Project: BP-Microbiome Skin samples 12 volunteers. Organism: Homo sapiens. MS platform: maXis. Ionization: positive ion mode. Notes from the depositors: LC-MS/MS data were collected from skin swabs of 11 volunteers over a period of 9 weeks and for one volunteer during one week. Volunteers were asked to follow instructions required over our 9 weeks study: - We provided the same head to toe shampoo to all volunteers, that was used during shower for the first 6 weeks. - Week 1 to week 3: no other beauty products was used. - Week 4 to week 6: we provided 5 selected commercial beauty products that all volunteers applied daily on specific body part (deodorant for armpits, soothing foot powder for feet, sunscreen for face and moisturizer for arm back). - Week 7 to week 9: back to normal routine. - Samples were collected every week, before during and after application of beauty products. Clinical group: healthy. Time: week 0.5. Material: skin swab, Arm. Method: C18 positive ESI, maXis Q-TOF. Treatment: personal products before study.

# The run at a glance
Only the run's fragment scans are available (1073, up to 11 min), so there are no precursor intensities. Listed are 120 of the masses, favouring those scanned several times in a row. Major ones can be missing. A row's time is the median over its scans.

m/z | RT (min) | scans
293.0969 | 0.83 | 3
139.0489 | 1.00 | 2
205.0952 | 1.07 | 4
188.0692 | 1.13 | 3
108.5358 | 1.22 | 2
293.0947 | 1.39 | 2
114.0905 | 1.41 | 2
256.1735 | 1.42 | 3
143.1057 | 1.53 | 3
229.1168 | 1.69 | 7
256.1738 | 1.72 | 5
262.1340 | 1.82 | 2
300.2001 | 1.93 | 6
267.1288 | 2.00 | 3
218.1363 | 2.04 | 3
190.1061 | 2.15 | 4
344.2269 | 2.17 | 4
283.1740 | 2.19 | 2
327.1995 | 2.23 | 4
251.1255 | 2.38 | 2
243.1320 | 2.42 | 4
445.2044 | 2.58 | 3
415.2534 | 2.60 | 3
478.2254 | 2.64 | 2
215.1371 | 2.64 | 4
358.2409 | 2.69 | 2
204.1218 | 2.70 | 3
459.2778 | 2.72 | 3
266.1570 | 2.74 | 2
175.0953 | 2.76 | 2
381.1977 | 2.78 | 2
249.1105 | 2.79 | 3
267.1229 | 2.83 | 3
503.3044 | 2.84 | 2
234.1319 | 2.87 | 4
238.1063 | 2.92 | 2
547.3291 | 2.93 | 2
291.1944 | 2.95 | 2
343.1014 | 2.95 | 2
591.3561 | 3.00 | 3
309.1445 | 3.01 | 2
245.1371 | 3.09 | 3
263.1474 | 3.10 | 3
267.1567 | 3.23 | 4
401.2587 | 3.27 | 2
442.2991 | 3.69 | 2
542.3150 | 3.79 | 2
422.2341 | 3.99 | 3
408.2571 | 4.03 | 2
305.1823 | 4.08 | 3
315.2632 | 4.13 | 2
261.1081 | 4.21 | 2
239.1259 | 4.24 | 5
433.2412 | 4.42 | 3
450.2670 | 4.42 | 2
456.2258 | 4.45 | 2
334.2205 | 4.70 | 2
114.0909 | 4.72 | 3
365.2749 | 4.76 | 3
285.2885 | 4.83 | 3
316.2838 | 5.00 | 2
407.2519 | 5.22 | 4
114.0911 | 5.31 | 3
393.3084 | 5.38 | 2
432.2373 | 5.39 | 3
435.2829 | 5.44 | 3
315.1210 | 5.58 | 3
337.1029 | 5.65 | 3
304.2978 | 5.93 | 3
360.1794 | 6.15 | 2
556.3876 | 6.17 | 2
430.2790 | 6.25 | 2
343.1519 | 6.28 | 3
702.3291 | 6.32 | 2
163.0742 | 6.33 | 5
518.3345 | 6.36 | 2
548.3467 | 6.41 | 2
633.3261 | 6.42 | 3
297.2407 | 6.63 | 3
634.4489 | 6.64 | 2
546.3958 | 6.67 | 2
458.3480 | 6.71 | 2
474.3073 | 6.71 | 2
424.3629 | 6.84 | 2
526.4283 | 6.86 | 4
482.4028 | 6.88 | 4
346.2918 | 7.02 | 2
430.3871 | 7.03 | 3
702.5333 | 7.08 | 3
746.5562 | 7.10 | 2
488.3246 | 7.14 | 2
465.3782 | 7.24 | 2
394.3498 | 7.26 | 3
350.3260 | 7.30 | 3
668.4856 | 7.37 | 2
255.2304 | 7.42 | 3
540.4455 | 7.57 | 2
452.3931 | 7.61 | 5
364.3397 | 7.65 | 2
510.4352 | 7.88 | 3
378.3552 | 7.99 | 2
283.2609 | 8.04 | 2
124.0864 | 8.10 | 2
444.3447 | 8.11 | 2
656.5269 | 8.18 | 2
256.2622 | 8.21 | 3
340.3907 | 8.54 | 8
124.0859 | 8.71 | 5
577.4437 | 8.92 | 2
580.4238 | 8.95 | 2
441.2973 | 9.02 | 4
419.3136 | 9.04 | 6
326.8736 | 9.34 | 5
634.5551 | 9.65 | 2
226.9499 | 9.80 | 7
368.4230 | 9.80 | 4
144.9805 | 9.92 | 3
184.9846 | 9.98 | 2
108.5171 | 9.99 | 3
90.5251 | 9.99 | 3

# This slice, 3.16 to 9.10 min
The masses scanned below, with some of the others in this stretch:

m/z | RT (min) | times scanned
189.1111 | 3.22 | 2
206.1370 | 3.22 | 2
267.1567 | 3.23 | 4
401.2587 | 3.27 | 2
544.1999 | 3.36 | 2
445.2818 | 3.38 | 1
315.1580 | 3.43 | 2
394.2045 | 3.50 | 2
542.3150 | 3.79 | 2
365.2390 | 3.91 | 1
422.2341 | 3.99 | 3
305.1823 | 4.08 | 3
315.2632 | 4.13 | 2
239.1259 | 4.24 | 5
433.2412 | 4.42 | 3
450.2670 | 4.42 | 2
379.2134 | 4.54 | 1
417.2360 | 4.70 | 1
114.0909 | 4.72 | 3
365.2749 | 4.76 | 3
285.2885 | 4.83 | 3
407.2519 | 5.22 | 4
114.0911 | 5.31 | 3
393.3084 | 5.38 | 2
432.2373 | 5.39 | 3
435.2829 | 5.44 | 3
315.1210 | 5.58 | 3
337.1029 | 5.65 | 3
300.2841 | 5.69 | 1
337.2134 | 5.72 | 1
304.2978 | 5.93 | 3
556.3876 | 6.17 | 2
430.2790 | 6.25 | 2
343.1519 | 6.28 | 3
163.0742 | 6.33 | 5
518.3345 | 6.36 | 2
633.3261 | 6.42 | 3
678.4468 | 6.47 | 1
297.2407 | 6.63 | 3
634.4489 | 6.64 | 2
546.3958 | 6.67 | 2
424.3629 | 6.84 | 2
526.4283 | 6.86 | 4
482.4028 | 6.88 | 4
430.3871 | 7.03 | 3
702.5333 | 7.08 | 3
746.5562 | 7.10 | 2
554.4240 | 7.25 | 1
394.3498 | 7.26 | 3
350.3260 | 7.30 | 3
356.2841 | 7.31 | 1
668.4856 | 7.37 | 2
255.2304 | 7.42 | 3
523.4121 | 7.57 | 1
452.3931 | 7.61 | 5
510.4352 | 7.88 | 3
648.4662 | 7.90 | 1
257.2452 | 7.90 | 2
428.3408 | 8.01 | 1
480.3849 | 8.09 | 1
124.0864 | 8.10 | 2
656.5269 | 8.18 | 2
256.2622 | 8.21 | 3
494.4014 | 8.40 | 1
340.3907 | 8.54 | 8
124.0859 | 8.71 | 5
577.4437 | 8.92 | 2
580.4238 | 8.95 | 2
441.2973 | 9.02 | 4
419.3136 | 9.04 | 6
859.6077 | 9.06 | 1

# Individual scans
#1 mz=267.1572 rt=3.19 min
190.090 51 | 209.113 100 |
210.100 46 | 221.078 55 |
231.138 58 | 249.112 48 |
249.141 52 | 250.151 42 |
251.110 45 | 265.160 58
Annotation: Ion formula probably C15H23O4+. This scan alone may not settle the call. Some main peaks are unassigned, so the spectrum may be mixed.

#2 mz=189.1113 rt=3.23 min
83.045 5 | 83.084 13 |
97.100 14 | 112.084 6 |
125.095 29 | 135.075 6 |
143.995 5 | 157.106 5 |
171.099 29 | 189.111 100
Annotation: Ion formula C9H17O4+; adduct and structure open. This scan alone may not settle the call.

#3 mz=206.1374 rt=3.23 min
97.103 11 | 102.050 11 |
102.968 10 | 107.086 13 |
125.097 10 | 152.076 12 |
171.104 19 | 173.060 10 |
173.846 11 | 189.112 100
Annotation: [M+NH4]+ of C9H16O4, probably Azelaic acid, O=C(O)CCCCCCCC(=O)O. This scan alone may not settle the call. Confidence 0.82.
Peak formulas, by exact mass:
  189.112 = C9H17O4+ (loss of NH3)
  125.097 = C8H13O+
  107.086 = C8H11+
Chance of each structure for C9H16O4 [M+NH4]+:
  Azelaic acid, O=C(O)CCCCCCCC(=O)O 0.82
  not listed 0.18

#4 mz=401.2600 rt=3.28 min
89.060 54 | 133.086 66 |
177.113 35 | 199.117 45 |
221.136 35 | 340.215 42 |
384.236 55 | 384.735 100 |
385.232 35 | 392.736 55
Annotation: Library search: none. Formula: undetermined. Small ions: 89.060 C4H9O2+. Often a marker: 89.060 (polyethylene glycol unit); isomers are possible.

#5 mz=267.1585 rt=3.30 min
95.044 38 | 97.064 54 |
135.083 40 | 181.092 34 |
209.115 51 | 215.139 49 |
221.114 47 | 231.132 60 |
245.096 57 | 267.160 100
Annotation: Ion formula probably C15H23O4+. This scan alone may not settle the call. Some main peaks are unassigned, so the spectrum may be mixed.

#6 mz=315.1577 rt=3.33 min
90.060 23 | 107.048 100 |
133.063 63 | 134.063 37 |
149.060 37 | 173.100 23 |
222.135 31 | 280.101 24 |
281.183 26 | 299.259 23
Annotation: Ion formula probably C19H23O4+. Possibly formed in the source. Some main peaks are unassigned, so the spectrum may be mixed.

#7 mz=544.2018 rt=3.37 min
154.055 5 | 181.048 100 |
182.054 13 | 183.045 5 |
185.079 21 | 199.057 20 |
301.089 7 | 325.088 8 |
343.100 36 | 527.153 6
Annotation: Ion C24H34NO13+, likely [M+NH4]+ of C24H30O13; structure open. Confidence 0.89.
Peak formulas, by exact mass:
  343.100 = C15H19O9+
  185.079 = C9H13O4+
  183.045 = C12H7O2+
  181.048 = C9H9O4+
Chance of each structure for C24H30O13 [M+NH4]+:
  COc1cc(C(=O)OCC2OC(Oc3cc(OC)c(OC)c(OC)c3)C(O)C(O)C2O)cc(OC)c1O 0.22
  not listed 0.78

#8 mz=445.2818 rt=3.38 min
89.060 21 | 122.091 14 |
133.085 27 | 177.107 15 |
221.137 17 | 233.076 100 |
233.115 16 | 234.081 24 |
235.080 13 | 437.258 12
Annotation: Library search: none. Formula: undetermined. Small ions: 89.060 C4H9O2+. Often a marker: 89.060 (polyethylene glycol unit); isomers are possible.

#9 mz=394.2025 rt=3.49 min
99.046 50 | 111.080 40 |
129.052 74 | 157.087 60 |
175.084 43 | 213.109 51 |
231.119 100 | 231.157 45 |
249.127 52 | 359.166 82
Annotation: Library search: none. Formula: undetermined. Neutral losses: H2O + NH3 to 359.166.

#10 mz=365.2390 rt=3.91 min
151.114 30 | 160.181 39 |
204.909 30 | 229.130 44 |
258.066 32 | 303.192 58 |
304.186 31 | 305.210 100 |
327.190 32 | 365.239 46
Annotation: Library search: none. Formula: undetermined. Small ions: 160.181 C8H22N3+.

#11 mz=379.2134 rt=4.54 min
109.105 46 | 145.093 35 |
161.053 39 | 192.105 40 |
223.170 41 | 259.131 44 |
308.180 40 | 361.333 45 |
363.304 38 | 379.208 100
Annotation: Ion formula probably C21H31O6+. The call may need more than this one scan. Some main peaks are unassigned, so the spectrum may be mixed.

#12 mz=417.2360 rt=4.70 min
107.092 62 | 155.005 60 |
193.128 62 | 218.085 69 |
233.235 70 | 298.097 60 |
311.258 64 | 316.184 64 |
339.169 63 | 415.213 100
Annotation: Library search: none. Formula: undetermined.

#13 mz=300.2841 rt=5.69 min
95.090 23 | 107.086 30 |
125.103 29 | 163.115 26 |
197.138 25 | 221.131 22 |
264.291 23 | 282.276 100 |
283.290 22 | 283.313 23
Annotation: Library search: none. Formula: undetermined.

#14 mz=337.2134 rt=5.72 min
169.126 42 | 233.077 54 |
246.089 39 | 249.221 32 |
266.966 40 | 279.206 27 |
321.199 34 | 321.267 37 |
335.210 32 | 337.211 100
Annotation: Ion formula C21H30NaO2+; adduct and structure open. This ion alone may not settle the call. Some main peaks are unassigned, so the spectrum may be mixed.

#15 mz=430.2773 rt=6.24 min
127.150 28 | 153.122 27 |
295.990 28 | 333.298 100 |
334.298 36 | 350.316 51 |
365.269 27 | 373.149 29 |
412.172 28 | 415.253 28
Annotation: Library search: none. Formula: undetermined.

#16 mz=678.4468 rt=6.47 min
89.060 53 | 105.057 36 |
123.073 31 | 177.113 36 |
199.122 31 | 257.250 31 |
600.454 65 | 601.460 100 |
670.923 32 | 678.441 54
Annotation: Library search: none. Formula: undetermined. Small ions: 89.060 C4H9O2+. Often a marker: 89.060 (polyethylene glycol unit); isomers are possible.

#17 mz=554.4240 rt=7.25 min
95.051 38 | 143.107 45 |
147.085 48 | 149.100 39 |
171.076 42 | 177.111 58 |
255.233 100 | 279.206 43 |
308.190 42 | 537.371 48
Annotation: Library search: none. Formula: undetermined. Small ions: 143.107 C8H15O2+.

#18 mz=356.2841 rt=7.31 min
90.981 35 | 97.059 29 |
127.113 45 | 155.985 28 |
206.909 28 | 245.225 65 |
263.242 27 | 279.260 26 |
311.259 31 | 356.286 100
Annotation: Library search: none. Formula: undetermined. Small ions: 127.113 C8H15O+.

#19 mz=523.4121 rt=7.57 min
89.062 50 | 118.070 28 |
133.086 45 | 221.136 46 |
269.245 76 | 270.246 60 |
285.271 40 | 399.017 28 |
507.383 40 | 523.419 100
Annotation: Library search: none. Formula: undetermined.

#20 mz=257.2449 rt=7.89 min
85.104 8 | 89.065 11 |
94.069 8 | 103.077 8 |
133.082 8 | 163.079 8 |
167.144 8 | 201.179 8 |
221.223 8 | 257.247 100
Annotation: Ion formula C16H33O2+; adduct and structure open. This scan alone may not settle the call.

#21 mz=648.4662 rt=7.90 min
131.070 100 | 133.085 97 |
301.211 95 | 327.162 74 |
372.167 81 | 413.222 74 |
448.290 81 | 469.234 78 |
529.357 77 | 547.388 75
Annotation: Ion formula probably C32H67NNaO10+. This ion alone may not settle the call.

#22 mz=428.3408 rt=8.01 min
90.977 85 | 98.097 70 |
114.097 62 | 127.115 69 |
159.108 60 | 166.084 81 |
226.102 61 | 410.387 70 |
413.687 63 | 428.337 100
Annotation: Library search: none. Formula: undetermined. Small ions: 98.097 C6H12N+.

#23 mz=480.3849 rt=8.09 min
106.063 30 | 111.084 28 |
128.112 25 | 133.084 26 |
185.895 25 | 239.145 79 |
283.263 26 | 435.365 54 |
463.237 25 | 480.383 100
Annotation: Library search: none. Formula: undetermined. Neutral losses: CH3NO to 435.365.

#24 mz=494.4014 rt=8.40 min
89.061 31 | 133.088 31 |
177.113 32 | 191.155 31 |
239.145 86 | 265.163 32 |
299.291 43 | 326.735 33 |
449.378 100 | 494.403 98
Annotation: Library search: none. Formula: undetermined. Neutral losses: CH3NO to 449.378.

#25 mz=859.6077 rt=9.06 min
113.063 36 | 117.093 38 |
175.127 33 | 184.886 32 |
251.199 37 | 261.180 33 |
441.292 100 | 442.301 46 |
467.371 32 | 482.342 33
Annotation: Ion formula probably C52H84NaO8+. This ion alone may not settle the call. Some main peaks are unassigned, so the spectrum may be mixed.

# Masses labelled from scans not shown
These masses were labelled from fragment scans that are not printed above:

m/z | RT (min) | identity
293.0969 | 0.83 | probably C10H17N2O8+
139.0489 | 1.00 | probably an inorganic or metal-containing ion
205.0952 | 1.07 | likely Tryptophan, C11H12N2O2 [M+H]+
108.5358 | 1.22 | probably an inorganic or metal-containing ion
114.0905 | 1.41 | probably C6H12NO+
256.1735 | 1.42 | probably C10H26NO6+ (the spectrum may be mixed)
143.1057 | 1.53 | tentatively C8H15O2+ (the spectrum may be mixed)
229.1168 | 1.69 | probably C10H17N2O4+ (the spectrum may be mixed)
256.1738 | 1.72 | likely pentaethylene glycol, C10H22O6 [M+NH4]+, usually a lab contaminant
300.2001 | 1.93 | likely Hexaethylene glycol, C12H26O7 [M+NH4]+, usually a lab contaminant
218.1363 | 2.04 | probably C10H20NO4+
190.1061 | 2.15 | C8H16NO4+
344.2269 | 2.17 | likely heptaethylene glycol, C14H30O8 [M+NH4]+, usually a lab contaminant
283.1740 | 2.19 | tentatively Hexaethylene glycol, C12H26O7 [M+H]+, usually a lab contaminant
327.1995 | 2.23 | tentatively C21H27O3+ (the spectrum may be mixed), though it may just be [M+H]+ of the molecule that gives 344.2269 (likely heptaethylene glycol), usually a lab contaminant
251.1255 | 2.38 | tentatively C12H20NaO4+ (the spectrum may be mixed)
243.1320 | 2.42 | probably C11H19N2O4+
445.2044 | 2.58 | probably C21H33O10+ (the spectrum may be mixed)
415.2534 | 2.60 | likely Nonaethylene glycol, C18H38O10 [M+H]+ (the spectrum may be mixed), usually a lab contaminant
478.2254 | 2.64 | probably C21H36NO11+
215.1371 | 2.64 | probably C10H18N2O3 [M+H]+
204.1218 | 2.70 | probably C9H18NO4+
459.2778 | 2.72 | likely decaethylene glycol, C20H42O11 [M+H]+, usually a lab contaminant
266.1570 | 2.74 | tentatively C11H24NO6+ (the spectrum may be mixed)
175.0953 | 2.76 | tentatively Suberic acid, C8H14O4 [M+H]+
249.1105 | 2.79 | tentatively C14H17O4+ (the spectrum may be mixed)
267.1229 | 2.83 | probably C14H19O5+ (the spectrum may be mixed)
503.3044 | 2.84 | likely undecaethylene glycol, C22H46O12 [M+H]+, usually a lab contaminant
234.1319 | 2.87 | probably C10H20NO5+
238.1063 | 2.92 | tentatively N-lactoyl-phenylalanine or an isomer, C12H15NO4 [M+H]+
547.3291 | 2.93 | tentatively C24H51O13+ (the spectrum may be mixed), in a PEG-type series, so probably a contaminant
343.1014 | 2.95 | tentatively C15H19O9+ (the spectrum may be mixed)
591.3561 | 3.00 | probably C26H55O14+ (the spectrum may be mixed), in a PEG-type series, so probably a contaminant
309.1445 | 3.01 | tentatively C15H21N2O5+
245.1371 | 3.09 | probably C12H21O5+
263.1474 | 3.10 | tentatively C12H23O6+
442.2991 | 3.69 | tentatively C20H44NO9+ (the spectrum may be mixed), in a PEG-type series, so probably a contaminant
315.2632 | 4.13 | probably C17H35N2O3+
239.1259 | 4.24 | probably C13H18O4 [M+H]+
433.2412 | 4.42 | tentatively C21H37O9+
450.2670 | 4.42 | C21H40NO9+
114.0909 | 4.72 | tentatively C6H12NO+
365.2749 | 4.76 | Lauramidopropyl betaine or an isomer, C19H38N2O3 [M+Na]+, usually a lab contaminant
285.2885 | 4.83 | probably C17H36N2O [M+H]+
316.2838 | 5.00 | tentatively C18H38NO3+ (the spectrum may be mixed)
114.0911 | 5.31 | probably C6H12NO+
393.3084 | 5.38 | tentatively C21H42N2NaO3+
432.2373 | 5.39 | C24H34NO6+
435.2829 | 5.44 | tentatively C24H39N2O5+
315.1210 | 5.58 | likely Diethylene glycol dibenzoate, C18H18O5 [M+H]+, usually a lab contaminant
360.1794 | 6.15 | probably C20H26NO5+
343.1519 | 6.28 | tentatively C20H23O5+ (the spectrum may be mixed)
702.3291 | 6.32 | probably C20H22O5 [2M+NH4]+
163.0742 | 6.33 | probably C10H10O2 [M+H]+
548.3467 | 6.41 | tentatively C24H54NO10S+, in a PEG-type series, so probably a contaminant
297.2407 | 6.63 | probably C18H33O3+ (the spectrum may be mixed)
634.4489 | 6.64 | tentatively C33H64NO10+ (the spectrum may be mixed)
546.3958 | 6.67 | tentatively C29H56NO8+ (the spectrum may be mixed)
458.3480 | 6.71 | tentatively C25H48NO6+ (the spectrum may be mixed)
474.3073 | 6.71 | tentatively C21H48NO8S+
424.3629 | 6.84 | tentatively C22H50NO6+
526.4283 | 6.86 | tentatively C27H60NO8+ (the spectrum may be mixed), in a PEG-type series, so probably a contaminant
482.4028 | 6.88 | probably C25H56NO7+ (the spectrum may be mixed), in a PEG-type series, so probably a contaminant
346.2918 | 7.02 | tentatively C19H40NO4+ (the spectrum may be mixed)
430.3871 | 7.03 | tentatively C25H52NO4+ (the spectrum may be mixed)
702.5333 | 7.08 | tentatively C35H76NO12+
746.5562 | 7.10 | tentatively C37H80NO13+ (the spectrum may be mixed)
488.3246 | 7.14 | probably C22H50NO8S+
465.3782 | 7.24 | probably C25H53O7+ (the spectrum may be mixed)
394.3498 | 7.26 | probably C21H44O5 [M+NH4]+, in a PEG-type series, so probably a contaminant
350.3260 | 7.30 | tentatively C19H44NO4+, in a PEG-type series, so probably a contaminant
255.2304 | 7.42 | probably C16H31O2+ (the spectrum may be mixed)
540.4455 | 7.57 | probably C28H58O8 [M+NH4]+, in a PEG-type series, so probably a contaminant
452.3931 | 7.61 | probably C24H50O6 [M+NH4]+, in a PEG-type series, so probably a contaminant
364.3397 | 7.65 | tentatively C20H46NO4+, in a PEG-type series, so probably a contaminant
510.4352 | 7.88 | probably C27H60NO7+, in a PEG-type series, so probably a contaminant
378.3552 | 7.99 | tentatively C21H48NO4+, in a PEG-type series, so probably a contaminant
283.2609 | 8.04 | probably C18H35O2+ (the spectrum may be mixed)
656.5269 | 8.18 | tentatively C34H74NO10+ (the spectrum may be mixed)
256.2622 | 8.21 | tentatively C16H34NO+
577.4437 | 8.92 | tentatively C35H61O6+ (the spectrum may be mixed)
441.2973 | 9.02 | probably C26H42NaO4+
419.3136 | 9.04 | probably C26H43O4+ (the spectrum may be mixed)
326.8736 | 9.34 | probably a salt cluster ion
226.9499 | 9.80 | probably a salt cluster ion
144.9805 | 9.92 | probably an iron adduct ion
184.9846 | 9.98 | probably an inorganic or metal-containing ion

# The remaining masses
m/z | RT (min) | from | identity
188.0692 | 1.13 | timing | probably [M+H-NH3]+ of the molecule that gives 205.0952 (likely Tryptophan)
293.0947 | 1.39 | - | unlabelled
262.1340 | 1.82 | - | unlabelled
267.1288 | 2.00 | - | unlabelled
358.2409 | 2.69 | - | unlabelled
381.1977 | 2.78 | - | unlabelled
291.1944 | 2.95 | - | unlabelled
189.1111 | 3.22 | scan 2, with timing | probably [M+H]+ of the molecule that gives 206.1370 (likely Azelaic acid)
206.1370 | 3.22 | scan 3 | likely Azelaic acid, C9H16O4 [M+NH4]+
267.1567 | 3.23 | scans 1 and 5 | tentatively C15H23O4+ (the spectrum may be mixed)
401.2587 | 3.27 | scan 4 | unlabelled
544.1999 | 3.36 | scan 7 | probably C24H30O13 [M+NH4]+
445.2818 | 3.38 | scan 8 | unlabelled
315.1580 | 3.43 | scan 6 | tentatively C19H23O4+ (the spectrum may be mixed)
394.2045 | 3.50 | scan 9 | unlabelled
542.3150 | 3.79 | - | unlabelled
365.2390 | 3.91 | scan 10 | unlabelled
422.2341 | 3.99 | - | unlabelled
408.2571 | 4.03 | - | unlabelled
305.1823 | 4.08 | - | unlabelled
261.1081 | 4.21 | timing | probably [M+Na]+ of the molecule that gives 239.1259 (C13H18O4)
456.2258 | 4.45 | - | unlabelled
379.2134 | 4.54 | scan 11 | tentatively C21H31O6+ (the spectrum may be mixed)
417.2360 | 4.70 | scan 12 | unlabelled
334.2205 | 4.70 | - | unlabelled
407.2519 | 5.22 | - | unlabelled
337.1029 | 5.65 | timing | probably [M+Na]+ of the molecule that gives 315.1210 (likely Diethylene glycol dibenzoate), usually a lab contaminant
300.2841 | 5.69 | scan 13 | unlabelled
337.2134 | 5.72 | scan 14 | probably C21H30NaO2+ (the spectrum may be mixed)
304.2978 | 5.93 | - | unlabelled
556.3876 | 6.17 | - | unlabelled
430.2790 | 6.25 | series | likely an ethoxylated polymer, one of a series 44.026 Da apart in neutral mass
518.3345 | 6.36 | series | likely an ethoxylated polymer, one of a series 44.026 Da apart in neutral mass
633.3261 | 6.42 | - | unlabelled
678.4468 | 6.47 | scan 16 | unlabelled
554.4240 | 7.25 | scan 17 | unlabelled
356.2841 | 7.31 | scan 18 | unlabelled
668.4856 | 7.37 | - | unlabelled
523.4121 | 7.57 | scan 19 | unlabelled
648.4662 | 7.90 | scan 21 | tentatively C32H67NNaO10+
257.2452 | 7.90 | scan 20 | probably C16H33O2+
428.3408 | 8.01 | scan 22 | unlabelled
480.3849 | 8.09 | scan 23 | unlabelled
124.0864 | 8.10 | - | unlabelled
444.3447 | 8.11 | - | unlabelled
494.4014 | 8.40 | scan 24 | unlabelled
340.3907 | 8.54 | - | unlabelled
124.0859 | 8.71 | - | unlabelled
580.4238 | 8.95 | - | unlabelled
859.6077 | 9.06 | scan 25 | tentatively C52H84NaO8+ (the spectrum may be mixed)
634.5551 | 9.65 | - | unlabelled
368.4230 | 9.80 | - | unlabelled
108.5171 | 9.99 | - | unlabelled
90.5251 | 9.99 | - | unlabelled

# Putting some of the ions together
- At 1.07 min, 2 masses probably come from one molecule, likely Tryptophan (C11H12N2O2): 205.0952 [M+H]+ and 188.0692 [M+H-NH3]+.
- At 3.22 min, 2 masses probably come from one molecule, likely Azelaic acid (C9H16O4): 206.1370 [M+NH4]+ and 189.1111 [M+H]+.
- At 4.24 min, 2 masses probably come from one molecule, C13H18O4: 239.1259 [M+H]+ and 261.1081 [M+Na]+.
- At 5.58 min, 2 masses probably come from one molecule, likely Diethylene glycol dibenzoate (C18H18O5), usually a lab contaminant: 315.1210 [M+H]+ and 337.1029 [M+Na]+.